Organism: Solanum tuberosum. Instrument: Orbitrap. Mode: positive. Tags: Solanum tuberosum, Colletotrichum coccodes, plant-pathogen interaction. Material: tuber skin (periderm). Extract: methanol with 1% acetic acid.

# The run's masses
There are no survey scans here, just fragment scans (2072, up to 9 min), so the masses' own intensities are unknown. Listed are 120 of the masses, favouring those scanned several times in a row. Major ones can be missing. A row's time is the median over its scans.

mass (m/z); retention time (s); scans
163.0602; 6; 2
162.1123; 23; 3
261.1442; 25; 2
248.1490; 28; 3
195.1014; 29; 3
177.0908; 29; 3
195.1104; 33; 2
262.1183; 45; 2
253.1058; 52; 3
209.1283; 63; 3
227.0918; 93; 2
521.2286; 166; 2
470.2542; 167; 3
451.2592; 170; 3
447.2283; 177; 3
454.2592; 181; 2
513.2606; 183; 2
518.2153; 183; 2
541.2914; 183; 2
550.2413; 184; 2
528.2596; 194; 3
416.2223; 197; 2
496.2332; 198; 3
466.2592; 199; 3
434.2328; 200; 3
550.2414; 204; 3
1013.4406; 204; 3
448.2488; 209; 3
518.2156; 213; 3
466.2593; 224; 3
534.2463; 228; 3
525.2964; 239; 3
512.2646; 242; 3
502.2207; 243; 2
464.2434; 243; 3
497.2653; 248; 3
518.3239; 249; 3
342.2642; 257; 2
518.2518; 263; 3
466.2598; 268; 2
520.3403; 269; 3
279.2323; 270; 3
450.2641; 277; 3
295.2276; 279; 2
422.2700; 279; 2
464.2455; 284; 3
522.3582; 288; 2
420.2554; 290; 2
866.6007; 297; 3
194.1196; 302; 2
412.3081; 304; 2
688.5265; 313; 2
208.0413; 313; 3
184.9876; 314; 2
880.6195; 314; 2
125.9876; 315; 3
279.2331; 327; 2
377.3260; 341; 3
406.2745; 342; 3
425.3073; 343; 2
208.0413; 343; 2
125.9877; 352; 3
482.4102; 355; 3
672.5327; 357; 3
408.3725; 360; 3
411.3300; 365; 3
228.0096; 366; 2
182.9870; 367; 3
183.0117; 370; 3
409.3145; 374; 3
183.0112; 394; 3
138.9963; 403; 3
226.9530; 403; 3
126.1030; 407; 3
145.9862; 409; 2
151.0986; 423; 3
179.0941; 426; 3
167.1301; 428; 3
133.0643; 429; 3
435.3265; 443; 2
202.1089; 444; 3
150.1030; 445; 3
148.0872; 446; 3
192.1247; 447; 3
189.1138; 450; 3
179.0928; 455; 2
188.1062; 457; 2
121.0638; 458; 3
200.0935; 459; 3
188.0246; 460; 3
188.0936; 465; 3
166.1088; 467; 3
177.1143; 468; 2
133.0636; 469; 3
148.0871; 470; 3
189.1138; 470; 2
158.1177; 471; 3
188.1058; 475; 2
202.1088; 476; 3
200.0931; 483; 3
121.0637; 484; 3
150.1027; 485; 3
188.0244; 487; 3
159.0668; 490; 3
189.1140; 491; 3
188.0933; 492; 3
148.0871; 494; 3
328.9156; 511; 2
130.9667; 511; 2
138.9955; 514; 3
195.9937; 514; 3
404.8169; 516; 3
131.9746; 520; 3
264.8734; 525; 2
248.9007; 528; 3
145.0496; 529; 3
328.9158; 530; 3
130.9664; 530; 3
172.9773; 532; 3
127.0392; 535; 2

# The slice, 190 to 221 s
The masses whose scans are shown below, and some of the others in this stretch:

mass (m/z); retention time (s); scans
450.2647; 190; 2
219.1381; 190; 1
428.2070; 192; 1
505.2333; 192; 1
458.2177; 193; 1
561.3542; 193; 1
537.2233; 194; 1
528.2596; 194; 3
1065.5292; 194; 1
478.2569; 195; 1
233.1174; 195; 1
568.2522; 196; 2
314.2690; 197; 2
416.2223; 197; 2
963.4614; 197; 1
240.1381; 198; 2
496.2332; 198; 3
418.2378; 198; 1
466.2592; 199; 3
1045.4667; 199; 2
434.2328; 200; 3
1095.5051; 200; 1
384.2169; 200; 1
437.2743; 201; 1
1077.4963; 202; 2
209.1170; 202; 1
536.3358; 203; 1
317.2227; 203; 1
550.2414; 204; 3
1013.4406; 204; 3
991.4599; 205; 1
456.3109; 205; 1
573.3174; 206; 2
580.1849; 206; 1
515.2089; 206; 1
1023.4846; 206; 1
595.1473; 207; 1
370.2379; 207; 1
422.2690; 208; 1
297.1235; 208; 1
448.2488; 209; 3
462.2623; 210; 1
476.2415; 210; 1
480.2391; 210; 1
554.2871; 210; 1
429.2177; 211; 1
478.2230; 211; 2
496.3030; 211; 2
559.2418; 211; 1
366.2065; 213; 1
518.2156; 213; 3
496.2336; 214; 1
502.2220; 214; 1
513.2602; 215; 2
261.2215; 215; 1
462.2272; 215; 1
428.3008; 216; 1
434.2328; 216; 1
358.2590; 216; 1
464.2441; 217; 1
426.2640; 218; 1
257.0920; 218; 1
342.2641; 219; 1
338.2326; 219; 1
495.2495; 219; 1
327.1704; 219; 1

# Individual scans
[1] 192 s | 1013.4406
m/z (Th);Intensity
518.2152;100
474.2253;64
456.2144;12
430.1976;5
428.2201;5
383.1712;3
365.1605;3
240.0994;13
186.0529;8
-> The ion is C56H66N2NaO14+. Confidence 0.98.
Fragment ions:
- 456.2144 C27H31NNaO4+
- 240.0994 C13H15NNaO2+
- 186.0529 C9H9NNaO2+

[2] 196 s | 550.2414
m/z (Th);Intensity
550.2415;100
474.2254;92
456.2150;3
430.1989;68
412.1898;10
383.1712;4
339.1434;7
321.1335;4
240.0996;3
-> Ion C29H37NNaO8+, likely [M+Na]+ of C29H37NO8; structure open. Confidence 0.96. Class: Isoindoles and derivatives.
Chance of each structure for C29H37NO8 [M+Na]+:
- COC(=O)OC12C(=O)NC(Cc3ccccc3)C1C(C)C1(C)OC1C2C=CCC(C)C(=O)C(C)(O)CC=O, p=41%
- Cytochalasin Z19, C=C1C(C)C2C(Cc3ccccc3)NC(=O)C2(OC(=O)OC)C(C=CCC(C)C(=O)C(C)(O)CC=O)C1O, p=9%
- something else, p=50%
Fragment ions:
- 550.2415 C29H37NNaO8+ (precursor)
- 430.1989 C25H29NNaO4+ (C4H8O4 lost)

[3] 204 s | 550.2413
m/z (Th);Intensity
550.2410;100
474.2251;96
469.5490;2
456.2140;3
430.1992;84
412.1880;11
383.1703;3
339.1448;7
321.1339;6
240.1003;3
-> Ion C29H37NNaO8+, likely [M+Na]+ of C29H37NO8; structure open. Confidence 0.96. Class: Isoindoles and derivatives.
Chance of each structure for C29H37NO8 [M+Na]+:
- COC(=O)OC12C(=O)NC(Cc3ccccc3)C1C(C)C1(C)OC1C2C=CCC(C)C(=O)C(C)(O)CC=O, p=41%
- Cytochalasin Z19, C=C1C(C)C2C(Cc3ccccc3)NC(=O)C2(OC(=O)OC)C(C=CCC(C)C(=O)C(C)(O)CC=O)C1O, p=9%
- something else, p=50%
Fragment ions:
- 550.2410 C29H37NNaO8+ (precursor)
- 474.2251 C27H33NNaO5+ (C2H4O3 lost)
- 430.1992 C25H29NNaO4+ (C4H8O4 lost)
- 412.1880 C25H27NNaO3+ (C4H10O5 lost)

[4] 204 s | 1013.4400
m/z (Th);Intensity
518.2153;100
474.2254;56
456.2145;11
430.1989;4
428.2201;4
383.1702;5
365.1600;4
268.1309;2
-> The ion is C56H66N2NaO14+. Confidence 0.98.
Fragment ions:
- 456.2145 C27H31NNaO4+

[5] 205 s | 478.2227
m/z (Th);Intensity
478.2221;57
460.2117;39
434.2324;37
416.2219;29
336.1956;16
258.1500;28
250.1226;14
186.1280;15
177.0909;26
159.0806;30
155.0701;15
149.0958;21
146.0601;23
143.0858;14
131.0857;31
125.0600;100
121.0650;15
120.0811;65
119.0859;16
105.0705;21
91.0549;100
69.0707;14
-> The ion is C28H32NO6+. Confidence 1.00.
Fragment ions:
- 478.2221 C28H32NO6+ (precursor)
- 460.2117 C28H30NO5+ (H2O lost)
- 434.2324 C27H32NO4+ (CO2 lost)
- 416.2219 C27H30NO3+ (CH2O3 lost)
- 336.1956 C22H26NO2+ (C6H6O4 lost)
- 258.1500 C16H20NO2+
- 250.1226 C17H16NO+
- 186.1280 C13H16N+
- 177.0909 C11H13O2+
- 159.0806 C11H11O+
- 155.0701 C8H11O3+
- 149.0958 C10H13O+
- 146.0601 C9H8NO+
- 143.0858 C11H11+
- 131.0857 C10H11+
- 125.0600 C7H9O2+
- 121.0650 C8H9O+
- 120.0811 C8H10N+
- 119.0859 C9H11+
- 105.0705 C8H9+
- 91.0549 C7H7+
- 69.0707 C5H9+

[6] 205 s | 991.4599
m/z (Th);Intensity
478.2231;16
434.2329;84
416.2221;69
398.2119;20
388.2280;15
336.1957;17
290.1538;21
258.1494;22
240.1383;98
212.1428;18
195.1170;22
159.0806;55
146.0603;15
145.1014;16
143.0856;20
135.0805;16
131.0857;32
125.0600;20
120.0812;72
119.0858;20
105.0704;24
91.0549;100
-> [2M+H]+ of C28H33NO7; probably Cytochalasine, CC1CC=CC2C3OC3(C)C(C)C3C(Cc4ccccc4)NC(=O)C23OC(=O)OC=CC(C)(O)C1=O or a near isomer. Another ion of the same compound would help confirm this. Confidence 0.76.
Fragment ions:
- 478.2231 C28H32NO6+
- 434.2329 C27H32NO4+
- 416.2221 C27H30NO3+
- 398.2119 C27H28NO2+
- 388.2280 C26H30NO2+
- 336.1957 C22H26NO2+
- 290.1538 C20H20NO+
- 258.1494 C16H20NO2+
- 240.1383 C16H18NO+
- 212.1428 C15H18N+
- 195.1170 C15H15+
- 159.0806 C11H11O+
- 146.0603 C9H8NO+
- 145.1014 C11H13+
- 143.0856 C11H11+
- 135.0805 C9H11O+
- 131.0857 C10H11+
- 125.0600 C7H9O2+
- 120.0812 C8H10N+
- 119.0858 C9H11+
- 105.0704 C8H9+
- 91.0549 C7H7+

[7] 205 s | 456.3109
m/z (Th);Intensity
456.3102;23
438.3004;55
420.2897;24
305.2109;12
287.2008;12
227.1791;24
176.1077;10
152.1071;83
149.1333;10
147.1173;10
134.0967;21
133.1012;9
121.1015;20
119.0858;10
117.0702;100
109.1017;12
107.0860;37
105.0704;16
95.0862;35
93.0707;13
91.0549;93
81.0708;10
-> The ion is C28H42NO4+. Confidence 0.99.
Fragment ions:
- 456.3102 C28H42NO4+ (precursor)
- 438.3004 C28H40NO3+ (H2O lost)
- 420.2897 C28H38NO2+ (2 H2O lost)
- 305.2109 C19H29O3+ (C9H13NO lost)
- 287.2008 C19H27O2+ (C9H15NO2 lost)
- 227.1791 C17H23+
- 176.1077 C11H14NO+
- 152.1071 C9H14NO+
- 149.1333 C11H17+
- 147.1173 C11H15+
- 134.0967 C9H12N+
- 133.1012 C10H13+
- 121.1015 C9H13+
- 119.0858 C9H11+
- 117.0702 C9H9+
- 109.1017 C8H13+
- 107.0860 C8H11+
- 105.0704 C8H9+
- 95.0862 C7H11+
- 93.0707 C7H9+
- 91.0549 C7H7+
- 81.0708 C6H9+

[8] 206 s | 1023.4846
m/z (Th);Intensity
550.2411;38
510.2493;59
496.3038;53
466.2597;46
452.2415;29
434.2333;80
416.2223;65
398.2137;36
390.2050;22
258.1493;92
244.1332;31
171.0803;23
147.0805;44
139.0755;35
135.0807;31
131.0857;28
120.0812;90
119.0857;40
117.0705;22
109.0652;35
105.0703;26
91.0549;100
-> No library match. No confident formula. By mass alone: 131.0857 C10H11+, 120.0812 C8H10N+, 119.0857 C9H11+, 117.0705 C9H9+, 105.0703 C8H9+, 91.0549 C7H7+.

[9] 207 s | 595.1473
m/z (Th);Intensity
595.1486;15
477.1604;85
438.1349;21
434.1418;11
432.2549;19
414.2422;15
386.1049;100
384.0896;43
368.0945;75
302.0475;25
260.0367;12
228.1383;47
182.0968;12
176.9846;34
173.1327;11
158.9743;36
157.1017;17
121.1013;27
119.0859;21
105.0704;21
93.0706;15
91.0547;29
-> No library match. No confident formula. By mass alone: 173.1327 C13H17+, 157.1017 C12H13+, 121.1013 C9H13+, 119.0859 C9H11+, 105.0704 C8H9+, 93.0706 C7H9+, 91.0547 C7H7+.

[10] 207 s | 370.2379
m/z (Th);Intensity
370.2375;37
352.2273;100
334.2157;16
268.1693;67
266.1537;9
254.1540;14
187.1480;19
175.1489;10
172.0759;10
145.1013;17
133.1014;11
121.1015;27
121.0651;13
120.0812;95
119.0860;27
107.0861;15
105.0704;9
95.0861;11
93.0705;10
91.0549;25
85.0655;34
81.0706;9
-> Tentative composition C23H32NO3+. Confidence 0.78.
Fragment ions:
- 370.2375 C23H32NO3+ (precursor)
- 352.2273 C23H30NO2+ (H2O lost)
- 334.2157 C23H28NO+ (2 H2O lost)
- 268.1693 C18H22NO+ (C5H10O2 lost)
- 266.1537 C18H20NO+ (C5H12O2 lost)
- 254.1540 C17H20NO+ (C6H12O2 lost)
- 187.1480 C14H19+ (C9H13NO3 lost)
- 175.1489 C13H19+ (C10H13NO3 lost)
- 172.0759 C11H10NO+ (C12H22O2 lost)
- 145.1013 C11H13+
- 133.1014 C10H13+
- 121.1015 C9H13+
- 121.0651 C8H9O+
- 120.0812 C8H10N+
- 119.0860 C9H11+
- 107.0861 C8H11+
- 105.0704 C8H9+
- 95.0861 C7H11+
- 93.0705 C7H9+
- 91.0549 C7H7+
- 85.0655 C5H9O+
- 81.0706 C6H9+

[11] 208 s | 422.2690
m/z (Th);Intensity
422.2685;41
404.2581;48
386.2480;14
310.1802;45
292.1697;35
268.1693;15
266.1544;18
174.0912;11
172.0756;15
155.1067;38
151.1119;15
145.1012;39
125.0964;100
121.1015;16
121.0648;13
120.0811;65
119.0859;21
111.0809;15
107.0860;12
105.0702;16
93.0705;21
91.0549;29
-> The ion is C27H36NO3+. Confidence 0.96.
Fragment ions:
- 422.2685 C27H36NO3+ (precursor)
- 404.2581 C27H34NO2+ (H2O lost)
- 386.2480 C27H32NO+ (2 H2O lost)
- 310.1802 C20H24NO2+ (C7H12O lost)
- 292.1697 C20H22NO+ (C7H14O2 lost)
- 268.1693 C18H22NO+ (C9H14O2 lost)
- 266.1544 C18H20NO+ (C9H16O2 lost)
- 174.0912 C11H12NO+
- 172.0756 C11H10NO+
- 155.1067 C9H15O2+
- 151.1119 C10H15O+
- 145.1012 C11H13+
- 125.0964 C8H13O+
- 121.1015 C9H13+
- 121.0648 C8H9O+
- 120.0811 C8H10N+
- 119.0859 C9H11+
- 111.0809 C7H11O+
- 107.0860 C8H11+
- 105.0702 C8H9+
- 93.0705 C7H9+
- 91.0549 C7H7+

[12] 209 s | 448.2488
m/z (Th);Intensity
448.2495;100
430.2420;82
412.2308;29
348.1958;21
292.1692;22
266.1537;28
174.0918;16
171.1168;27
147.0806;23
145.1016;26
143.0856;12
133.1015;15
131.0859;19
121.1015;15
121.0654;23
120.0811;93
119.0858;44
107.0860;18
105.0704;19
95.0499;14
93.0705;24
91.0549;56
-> Tentative composition C28H34NO4+. Confidence 0.84.
Fragment ions:
- 448.2495 C28H34NO4+ (precursor)
- 430.2420 C28H32NO3+ (H2O lost)
- 412.2308 C28H30NO2+ (2 H2O lost)
- 348.1958 C23H26NO2+ (C5H8O2 lost)
- 292.1692 C20H22NO+ (C8H12O3 lost)
- 266.1537 C18H20NO+ (C10H14O3 lost)
- 174.0918 C11H12NO+
- 171.1168 C13H15+
- 147.0806 C10H11O+
- 145.1016 C11H13+
- 143.0856 C11H11+
- 133.1015 C10H13+
- 131.0859 C10H11+
- 121.1015 C9H13+
- 121.0654 C8H9O+
- 120.0811 C8H10N+
- 119.0858 C9H11+
- 107.0860 C8H11+
- 105.0704 C8H9+
- 95.0499 C6H7O+
- 93.0705 C7H9+
- 91.0549 C7H7+

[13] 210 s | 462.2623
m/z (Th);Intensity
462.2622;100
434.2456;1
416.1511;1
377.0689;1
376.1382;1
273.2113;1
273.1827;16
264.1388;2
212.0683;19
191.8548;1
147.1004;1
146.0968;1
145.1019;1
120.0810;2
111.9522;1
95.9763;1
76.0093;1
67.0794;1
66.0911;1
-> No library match. No confident formula. By mass alone: 146.0968 C10H12N+, 120.0810 C8H10N+.

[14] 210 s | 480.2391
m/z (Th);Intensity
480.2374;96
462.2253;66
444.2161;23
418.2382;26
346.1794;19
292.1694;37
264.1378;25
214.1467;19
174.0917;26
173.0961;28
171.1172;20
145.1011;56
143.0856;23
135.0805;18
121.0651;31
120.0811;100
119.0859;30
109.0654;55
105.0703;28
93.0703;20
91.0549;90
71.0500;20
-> The ion is C28H34NO6+. Confidence 1.00.
Fragment ions:
- 480.2374 C28H34NO6+ (precursor)
- 462.2253 C28H32NO5+ (H2O lost)
- 444.2161 C28H30NO4+ (2 H2O lost)
- 418.2382 C27H32NO3+ (CH2O3 lost)
- 346.1794 C23H24NO2+ (C5H10O4 lost)
- 292.1694 C20H22NO+ (C8H12O5 lost)
- 264.1378 C18H18NO+
- 174.0917 C11H12NO+
- 173.0961 C12H13O+
- 171.1172 C13H15+
- 145.1011 C11H13+
- 143.0856 C11H11+
- 135.0805 C9H11O+
- 121.0651 C8H9O+
- 120.0811 C8H10N+
- 119.0859 C9H11+
- 109.0654 C7H9O+
- 105.0703 C8H9+
- 93.0703 C7H9+
- 91.0549 C7H7+
- 71.0500 C4H7O+

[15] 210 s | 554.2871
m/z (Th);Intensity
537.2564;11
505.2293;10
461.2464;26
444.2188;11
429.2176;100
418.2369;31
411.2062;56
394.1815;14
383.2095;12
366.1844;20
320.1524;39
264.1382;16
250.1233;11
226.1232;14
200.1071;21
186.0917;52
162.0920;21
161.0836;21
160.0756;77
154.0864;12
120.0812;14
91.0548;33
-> The ion is C30H40N3O7+. Confidence 0.95.
Fragment ions:
- 461.2464 C28H33N2O4+ (C2H7NO3 lost)
- 444.2188 C28H30NO4+
- 429.2176 C27H29N2O3+
- 411.2062 C27H27N2O2+
- 394.1815 C27H24NO2+
- 383.2095 C20H31O7+ (C10H9N3 lost)
- 366.1844 C21H24N3O3+ (C9H16O4 lost)
- 264.1382 C18H18NO+
- 250.1233 C17H16NO+
- 226.1232 C15H16NO+
- 200.1071 C13H14NO+
- 186.0917 C12H12NO+
- 162.0920 C10H12NO+
- 161.0836 C10H11NO+•
- 160.0756 C10H10NO+
- 154.0864 C8H12NO2+
- 120.0812 C8H10N+
- 91.0548 C7H7+

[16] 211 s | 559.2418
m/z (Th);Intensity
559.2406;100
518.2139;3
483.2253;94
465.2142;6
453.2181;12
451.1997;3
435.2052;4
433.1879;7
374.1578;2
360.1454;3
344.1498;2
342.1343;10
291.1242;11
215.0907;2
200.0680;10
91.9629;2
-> The ion is C30H36N2NaO7+. Another ion of the same compound would help confirm this. Confidence 0.93.
Fragment ions:
- 559.2406 C30H36N2NaO7+ (precursor)
- 483.2253 C28H32N2NaO4+ (C2H4O3 lost)
- 465.2142 C28H30N2NaO3+ (C2H6O4 lost)
- 291.1242 C16H19O5+
- 200.0680 C10H11NNaO2+

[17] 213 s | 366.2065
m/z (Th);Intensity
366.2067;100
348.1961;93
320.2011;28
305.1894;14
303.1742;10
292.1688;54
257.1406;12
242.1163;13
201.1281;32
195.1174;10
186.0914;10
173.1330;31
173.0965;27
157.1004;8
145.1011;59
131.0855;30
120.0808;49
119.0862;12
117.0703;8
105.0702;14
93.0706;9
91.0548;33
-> The ion is C23H28NO3+. Confidence 0.99.
Fragment ions:
- 366.2067 C23H28NO3+ (precursor)
- 348.1961 C23H26NO2+ (H2O lost)
- 320.2011 C22H26NO+ (CH2O2 lost)
- 305.1894 C22H25O+ (CH3NO2 lost)
- 303.1742 C22H23O+ (CH5NO2 lost)
- 292.1688 C20H22NO+ (C3H6O2 lost)
- 257.1406 C16H19NO2+•
- 201.1281 C14H17O+ (C9H11NO2 lost)
- 195.1174 C15H15+ (C8H13NO3 lost)
- 186.0914 C12H12NO+ (C11H16O2 lost)
- 173.1330 C13H17+ (C10H11NO3 lost)
- 173.0965 C12H13O+ (C11H15NO2 lost)
- 145.1011 C11H13+
- 131.0855 C10H11+
- 120.0808 C8H10N+
- 119.0862 C9H11+
- 117.0703 C9H9+
- 105.0702 C8H9+
- 93.0706 C7H9+
- 91.0548 C7H7+

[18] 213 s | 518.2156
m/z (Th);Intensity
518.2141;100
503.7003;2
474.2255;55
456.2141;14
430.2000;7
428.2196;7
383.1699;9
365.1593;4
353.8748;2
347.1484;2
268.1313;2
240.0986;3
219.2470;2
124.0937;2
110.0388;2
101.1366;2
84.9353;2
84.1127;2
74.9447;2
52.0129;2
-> The ion is C28H33NNaO7+. Confidence 1.00. Class: Cytochalasans.
Fragment ions:
- 518.2141 C28H33NNaO7+ (precursor)
- 474.2255 C27H33NNaO5+ (CO2 lost)
- 456.2141 C27H31NNaO4+ (CH2O3 lost)
- 428.2196 C26H31NNaO3+ (C2H2O4 lost)
- 383.1699 C20H26NNaO5+•
- 268.1313 C15H19NNaO2+
- 240.0986 C13H15NNaO2+

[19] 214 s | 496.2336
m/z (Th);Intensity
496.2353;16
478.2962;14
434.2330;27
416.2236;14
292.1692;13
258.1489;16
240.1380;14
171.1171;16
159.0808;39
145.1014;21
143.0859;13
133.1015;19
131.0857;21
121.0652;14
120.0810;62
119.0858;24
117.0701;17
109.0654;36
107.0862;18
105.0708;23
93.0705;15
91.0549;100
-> [M+H]+ of C28H33NO7. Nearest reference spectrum Cytochalasine, CC1CC=CC2C3OC3(C)C(C)C3C(Cc4ccccc4)N=C(O)C23OC(=O)OC=CC(C)(O)C1=O; the fit is partial, so an isomer is as likely.
Fragment ions:
- 496.2353 C28H34NO7+ (precursor)
- 434.2330 C27H32NO4+ (CH2O3 lost)
- 416.2236 C27H30NO3+ (CH4O4 lost)
- 258.1489 C16H20NO2+
- 240.1380 C16H18NO+
- 171.1171 C13H15+
- 159.0808 C11H11O+
- 145.1014 C11H13+
- 143.0859 C11H11+
- 131.0857 C10H11+
- 120.0810 C8H10N+
- 119.0858 C9H11+
- 117.0701 C9H9+
- 109.0654 C7H9O+
- 107.0862 C8H11+
- 105.0708 C8H9+
- 93.0705 C7H9+
- 91.0549 C7H7+

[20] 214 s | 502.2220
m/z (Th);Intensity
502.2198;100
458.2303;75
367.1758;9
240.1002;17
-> Ion C28H33NNaO6+, likely [M+Na]+ of C28H33NO6; structure open. Confidence 0.99. Class: Isoindoles and derivatives.
Chance of each structure for C28H33NO6 [M+Na]+:
- CC1C=COC(=O)OC23C(O)=NC(Cc4ccccc4)C2C(C)C2(C)OC2C3C=CCC(C)C1=O, p=9%
- CC1=C(C)C2C(Cc3ccccc3)NC(=O)C23OC(=O)OC=CC(C)C(=O)C(C)CC=CC3C1O (in silico), p=3%
- something else, p=88%
Fragment ions:
- 502.2198 C28H33NNaO6+ (precursor)
- 458.2303 C27H33NNaO4+ (CO2 lost)
- 367.1758 C20H26NNaO4+•
- 240.1002 C13H15NNaO2+

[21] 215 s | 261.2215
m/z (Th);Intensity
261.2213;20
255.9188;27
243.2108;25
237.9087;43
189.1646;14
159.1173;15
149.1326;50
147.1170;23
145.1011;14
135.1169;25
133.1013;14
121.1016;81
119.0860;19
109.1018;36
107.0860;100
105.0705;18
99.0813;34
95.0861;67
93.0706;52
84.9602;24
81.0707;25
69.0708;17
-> The ion is C18H29O+. Confidence 1.00.
Fragment ions:
- 261.2213 C18H29O+ (precursor)
- 243.2108 C18H27+ (H2O lost)
- 189.1646 C14H21+ (C4H8O lost)
- 159.1173 C12H15+ (C6H14O lost)
- 149.1326 C11H17+ (C7H12O lost)
- 147.1170 C11H15+ (C7H14O lost)
- 145.1011 C11H13+ (C7H16O lost)
- 135.1169 C10H15+ (C8H14O lost)
- 133.1013 C10H13+ (C8H16O lost)
- 121.1016 C9H13+ (C9H16O lost)
- 119.0860 C9H11+ (C9H18O lost)
- 109.1018 C8H13+ (C10H16O lost)
- 107.0860 C8H11+ (C10H18O lost)
- 105.0705 C8H9+ (C10H20O lost)
- 99.0813 C6H11O+ (C12H18 lost)
- 95.0861 C7H11+ (C11H18O lost)
- 93.0706 C7H9+ (C11H20O lost)
- 81.0707 C6H9+ (C12H20O lost)
- 69.0708 C5H9+ (C13H20O lost)

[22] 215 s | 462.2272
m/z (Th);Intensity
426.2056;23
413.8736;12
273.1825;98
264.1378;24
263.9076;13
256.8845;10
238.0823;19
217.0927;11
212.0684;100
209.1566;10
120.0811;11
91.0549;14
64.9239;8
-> The ion is C26H33NNaO5+. Another ion of the same compound would help confirm this. Confidence 0.95.
Fragment ions:
- 273.1825 C16H26NaO2+ (C10H7NO3 lost)
- 212.0684 C11H11NNaO2+
- 120.0811 C8H10N+
- 91.0549 C7H7+

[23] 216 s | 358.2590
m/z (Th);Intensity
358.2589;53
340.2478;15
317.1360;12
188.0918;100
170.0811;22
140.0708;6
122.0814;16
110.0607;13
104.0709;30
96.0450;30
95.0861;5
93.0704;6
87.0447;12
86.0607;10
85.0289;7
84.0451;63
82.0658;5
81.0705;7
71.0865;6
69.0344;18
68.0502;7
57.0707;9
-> The ion is C19H36NO5+. Confidence 0.97.
Fragment ions:
- 358.2589 C19H36NO5+ (precursor)
- 340.2478 C19H34NO4+ (H2O lost)
- 188.0918 C8H14NO4+ (C11H22O lost)
- 170.0811 C8H12NO3+ (C11H24O2 lost)
- 140.0708 C7H10NO2+
- 122.0814 C4H12NO3+
- 110.0607 C6H8NO+
- 104.0709 C4H10NO2+
- 96.0450 C5H6NO+
- 95.0861 C7H11+
- 93.0704 C7H9+
- 87.0447 C4H7O2+
- 86.0607 C4H8NO+
- 85.0289 C4H5O2+
- 84.0451 C4H6NO+
- 82.0658 C5H8N+
- 81.0705 C6H9+
- 71.0865 C5H11+
- 69.0344 C4H5O+
- 68.0502 C4H6N+
- 57.0707 C4H9+

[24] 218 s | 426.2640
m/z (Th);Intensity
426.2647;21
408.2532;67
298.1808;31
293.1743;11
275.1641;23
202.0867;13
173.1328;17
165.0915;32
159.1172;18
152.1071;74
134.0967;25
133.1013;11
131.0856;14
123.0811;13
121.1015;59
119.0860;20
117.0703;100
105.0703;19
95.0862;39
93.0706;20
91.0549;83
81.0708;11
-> The ion is C26H36NO4+. Confidence 0.99.
Fragment ions:
- 426.2647 C26H36NO4+ (precursor)
- 408.2532 C26H34NO3+ (H2O lost)
- 298.1808 C19H24NO2+ (C7H12O2 lost)
- 293.1743 C17H25O4+ (C9H11N lost)
- 275.1641 C17H23O3+ (C9H13NO lost)
- 202.0867 C12H12NO2+
- 173.1328 C13H17+
- 165.0915 C10H13O2+
- 159.1172 C12H15+
- 152.1071 C9H14NO+
- 134.0967 C9H12N+
- 133.1013 C10H13+
- 131.0856 C10H11+
- 123.0811 C8H11O+
- 121.1015 C9H13+
- 119.0860 C9H11+
- 117.0703 C9H9+
- 105.0703 C8H9+
- 95.0862 C7H11+
- 93.0706 C7H9+
- 91.0549 C7H7+
- 81.0708 C6H9+

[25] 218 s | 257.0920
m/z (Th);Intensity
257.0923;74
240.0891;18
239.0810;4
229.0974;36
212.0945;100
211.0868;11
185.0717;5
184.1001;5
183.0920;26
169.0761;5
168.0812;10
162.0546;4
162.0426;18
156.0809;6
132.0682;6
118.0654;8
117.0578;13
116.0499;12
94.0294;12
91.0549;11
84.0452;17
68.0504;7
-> The ion is C14H13N2O3+. Confidence 1.00.
Fragment ions:
- 257.0923 C14H13N2O3+ (precursor)
- 240.0891 C14H12N2O2+•
- 239.0810 C14H11N2O2+ (H2O lost)
- 229.0974 C13H13N2O2+ (CO lost)
- 212.0945 C13H12N2O+•
- 211.0868 C13H11N2O+ (CH2O2 lost)
- 185.0717 C11H9N2O+ (C3H4O2 lost)
- 183.0920 C12H11N2+ (C2H2O3 lost)
- 169.0761 C11H9N2+ (C3H4O3 lost)
- 168.0812 C12H10N+ (C2H3NO3 lost)
- 162.0546 C9H8NO2+ (C5H5NO lost)
- 162.0426 C8H6N2O2+•
- 156.0809 C11H10N+ (C3H3NO3 lost)
- 118.0654 C8H8N+ (C6H5NO3 lost)
- 117.0578 C8H7N+•
- 116.0499 C8H6N+ (C6H7NO3 lost)
- 94.0294 C5H4NO+ (C9H9NO2 lost)
- 91.0549 C7H7+ (C7H6N2O3 lost)
- 84.0452 C4H6NO+ (C10H7NO2 lost)
- 68.0504 C4H6N+ (C10H7NO3 lost)

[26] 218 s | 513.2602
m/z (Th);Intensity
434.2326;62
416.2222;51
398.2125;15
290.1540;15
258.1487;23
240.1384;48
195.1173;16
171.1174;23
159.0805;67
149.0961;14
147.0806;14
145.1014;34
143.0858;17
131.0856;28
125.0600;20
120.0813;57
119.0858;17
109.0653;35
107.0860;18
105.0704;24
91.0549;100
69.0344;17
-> Comes out with scan 19, and together they fit one molecule, C28H33NO7, as [M+H]+ there and [M+NH4]+ here. [M+NH4]+ of C28H33NO7. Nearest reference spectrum Cytochalasine, CC1CC=CC2C3OC3(C)C(C)C3C(Cc4ccccc4)N=C(O)C23OC(=O)OC=CC(C)(O)C1=O; the fit is partial, so an isomer is as likely. Class: Cytochalasans.
Fragment ions:
- 434.2326 C27H32NO4+ (CH5NO3 lost)
- 416.2222 C27H30NO3+
- 398.2125 C27H28NO2+
- 290.1540 C20H20NO+
- 258.1487 C16H20NO2+
- 240.1384 C16H18NO+
- 195.1173 C15H15+
- 171.1174 C13H15+
- 159.0805 C11H11O+
- 145.1014 C11H13+
- 143.0858 C11H11+
- 131.0856 C10H11+
- 125.0600 C7H9O2+
- 120.0813 C8H10N+
- 119.0858 C9H11+
- 107.0860 C8H11+
- 105.0704 C8H9+
- 91.0549 C7H7+
- 69.0344 C4H5O+

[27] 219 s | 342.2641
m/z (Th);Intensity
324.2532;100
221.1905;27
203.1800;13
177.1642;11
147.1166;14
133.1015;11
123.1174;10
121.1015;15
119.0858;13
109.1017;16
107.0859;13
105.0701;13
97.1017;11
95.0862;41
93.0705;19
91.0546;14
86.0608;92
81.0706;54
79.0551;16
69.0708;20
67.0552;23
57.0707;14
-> Tentative composition C19H36NO4+. Confidence 0.80.
Fragment ions:
- 324.2532 C19H34NO3+ (H2O lost)
- 221.1905 C15H25O+ (C4H11NO3 lost)
- 177.1642 C13H21+ (C6H15NO4 lost)
- 147.1166 C11H15+
- 133.1015 C10H13+
- 123.1174 C9H15+
- 121.1015 C9H13+
- 119.0858 C9H11+
- 109.1017 C8H13+
- 107.0859 C8H11+
- 105.0701 C8H9+
- 97.1017 C7H13+
- 95.0862 C7H11+
- 93.0705 C7H9+
- 91.0546 C7H7+
- 86.0608 C4H8NO+
- 81.0706 C6H9+
- 79.0551 C6H7+
- 69.0708 C5H9+
- 67.0552 C5H7+
- 57.0707 C4H9+

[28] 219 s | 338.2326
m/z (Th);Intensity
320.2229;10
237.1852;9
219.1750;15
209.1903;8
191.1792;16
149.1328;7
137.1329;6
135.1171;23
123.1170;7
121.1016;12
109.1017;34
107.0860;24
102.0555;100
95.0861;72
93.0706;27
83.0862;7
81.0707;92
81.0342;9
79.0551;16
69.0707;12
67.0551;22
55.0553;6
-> Ion C19H32NO4+, likely [M+H]+ of C19H31NO4; structure open. Confidence 0.87.
Chance of each structure for C19H31NO4 [M+H]+:
- CC(C)=CCCC(C)=CCCC(C)=CC(=O)NC(C(=O)O)C(C)O (in silico), p=15%
- CC(=CC(=O)NC(C(=O)O)C(C)O)CCC1=C(C)CCCC1(C)C (in silico), p=3%
- something else, p=82%
Fragment ions:
- 320.2229 C19H30NO3+ (H2O lost)
- 237.1852 C15H25O2+ (C4H7NO2 lost)
- 219.1750 C15H23O+ (C4H9NO3 lost)
- 209.1903 C14H25O+ (C5H7NO3 lost)
- 191.1792 C14H23+ (C5H9NO4 lost)
- 149.1328 C11H17+ (C8H15NO4 lost)
- 137.1329 C10H17+
- 135.1171 C10H15+
- 123.1170 C9H15+
- 121.1016 C9H13+
- 109.1017 C8H13+
- 107.0860 C8H11+
- 102.0555 C4H8NO2+
- 95.0861 C7H11+
- 93.0706 C7H9+
- 83.0862 C6H11+
- 81.0707 C6H9+
- 81.0342 C5H5O+
- 79.0551 C6H7+
- 69.0707 C5H9+
- 67.0551 C5H7+
- 55.0553 C4H7+

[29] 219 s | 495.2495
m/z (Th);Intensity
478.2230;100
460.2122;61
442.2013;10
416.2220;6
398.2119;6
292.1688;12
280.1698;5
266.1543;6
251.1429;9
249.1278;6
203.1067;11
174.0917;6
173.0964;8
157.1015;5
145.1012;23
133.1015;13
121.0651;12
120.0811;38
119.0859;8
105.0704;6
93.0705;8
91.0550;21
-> Ion C28H35N2O6+, likely [M+NH4]+ of C28H31NO6; structure open. Confidence 0.98.
Fragment ions:
- 478.2230 C28H32NO6+ (NH3 lost)
- 460.2122 C28H30NO5+ (H2O + NH3 lost)
- 442.2013 C28H28NO4+ (2 H2O + NH3 lost)
- 416.2220 C27H30NO3+ (CH5NO3 lost)
- 398.2119 C27H28NO2+
- 292.1688 C20H22NO+
- 280.1698 C19H22NO+
- 266.1543 C18H20NO+
- 251.1429 C18H19O+
- 249.1278 C18H17O+
- 203.1067 C13H15O2+
- 174.0917 C11H12NO+
- 173.0964 C12H13O+
- 157.1015 C12H13+
- 145.1012 C11H13+
- 133.1015 C10H13+
- 121.0651 C8H9O+
- 120.0811 C8H10N+
- 119.0859 C9H11+
- 105.0704 C8H9+
- 93.0705 C7H9+
- 91.0550 C7H7+

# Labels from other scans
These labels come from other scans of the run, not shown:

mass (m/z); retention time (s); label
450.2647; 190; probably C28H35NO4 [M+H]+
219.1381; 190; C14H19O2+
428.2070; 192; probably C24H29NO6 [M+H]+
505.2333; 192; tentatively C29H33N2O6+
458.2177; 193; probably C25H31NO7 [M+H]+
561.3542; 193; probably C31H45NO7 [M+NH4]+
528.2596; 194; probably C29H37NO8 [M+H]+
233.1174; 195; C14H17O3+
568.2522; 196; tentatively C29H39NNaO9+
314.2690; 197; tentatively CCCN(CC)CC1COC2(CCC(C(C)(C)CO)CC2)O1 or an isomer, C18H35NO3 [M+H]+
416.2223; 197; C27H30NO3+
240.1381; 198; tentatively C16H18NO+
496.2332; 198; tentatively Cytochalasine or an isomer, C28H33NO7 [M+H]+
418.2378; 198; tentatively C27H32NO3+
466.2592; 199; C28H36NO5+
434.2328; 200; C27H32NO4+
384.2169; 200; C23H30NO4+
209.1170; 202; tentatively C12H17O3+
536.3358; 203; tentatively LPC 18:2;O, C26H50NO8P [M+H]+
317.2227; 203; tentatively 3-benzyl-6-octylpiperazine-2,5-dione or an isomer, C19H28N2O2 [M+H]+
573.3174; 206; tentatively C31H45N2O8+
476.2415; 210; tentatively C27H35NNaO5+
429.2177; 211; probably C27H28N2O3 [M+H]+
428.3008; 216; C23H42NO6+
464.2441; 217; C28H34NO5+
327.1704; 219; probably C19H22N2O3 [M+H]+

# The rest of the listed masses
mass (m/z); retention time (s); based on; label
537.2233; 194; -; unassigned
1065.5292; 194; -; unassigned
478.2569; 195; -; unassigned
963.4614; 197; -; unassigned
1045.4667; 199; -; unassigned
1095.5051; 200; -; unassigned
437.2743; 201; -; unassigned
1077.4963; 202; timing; probably [2M+Na]+ of the molecule that gives 550.2414 (C29H37NO8)
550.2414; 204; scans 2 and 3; probably C29H37NO8 [M+Na]+
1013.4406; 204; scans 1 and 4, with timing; probably [2M+Na]+ of the molecule that gives 991.4599 (likely Cytochalasine or an isomer)
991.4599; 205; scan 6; likely Cytochalasine or an isomer, C28H33NO7 [2M+H]+
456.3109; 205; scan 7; C28H42NO4+
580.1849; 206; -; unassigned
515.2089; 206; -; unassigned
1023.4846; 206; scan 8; unassigned
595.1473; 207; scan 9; unassigned
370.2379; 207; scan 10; tentatively C23H32NO3+
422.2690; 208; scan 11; C27H36NO3+
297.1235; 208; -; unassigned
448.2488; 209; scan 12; tentatively C28H34NO4+
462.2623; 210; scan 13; unassigned
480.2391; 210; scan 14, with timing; probably [M+H]+ of the molecule that gives 502.2220 (C28H33NO6)
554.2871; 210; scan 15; C30H40N3O7+
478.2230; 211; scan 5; C28H32NO6+
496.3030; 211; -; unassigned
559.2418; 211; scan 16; probably C30H36N2NaO7+
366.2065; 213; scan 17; C23H28NO3+
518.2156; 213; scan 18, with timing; probably [M+Na]+ of the molecule that gives 496.2336 (tentatively Cytochalasine or an isomer)
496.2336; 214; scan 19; tentatively Cytochalasine or an isomer, C28H33NO7 [M+H]+
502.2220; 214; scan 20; probably C28H33NO6 [M+Na]+
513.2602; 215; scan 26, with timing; probably [M+NH4]+ of the molecule that gives 496.2336 (tentatively Cytochalasine or an isomer)
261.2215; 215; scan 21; C18H29O+
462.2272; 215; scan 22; probably C26H33NNaO5+
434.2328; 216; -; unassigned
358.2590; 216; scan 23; C19H36NO5+
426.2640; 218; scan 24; C26H36NO4+
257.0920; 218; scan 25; C14H13N2O3+
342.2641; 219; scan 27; tentatively C19H36NO4+
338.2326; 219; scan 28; probably C19H31NO4 [M+H]+
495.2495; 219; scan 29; probably C28H31NO6 [M+NH4]+

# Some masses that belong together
- At 204 s, 2 masses probably come from one molecule, C29H37NO8: 550.2414 [M+Na]+ and 1077.4963 [2M+Na]+.
- At 205 s, 2 masses probably come from one molecule, likely Cytochalasine or an isomer (C28H33NO7): 991.4599 [2M+H]+ and 1013.4406 [2M+Na]+.
- At 214 s, 3 masses probably come from one molecule, tentatively Cytochalasine or an isomer (C28H33NO7): 496.2336 [M+H]+, 518.2156 [M+Na]+ and 513.2602 [M+NH4]+.
- At 214 s, 2 masses probably come from one molecule, C28H33NO6: 502.2220 [M+Na]+ and 480.2391 [M+H]+.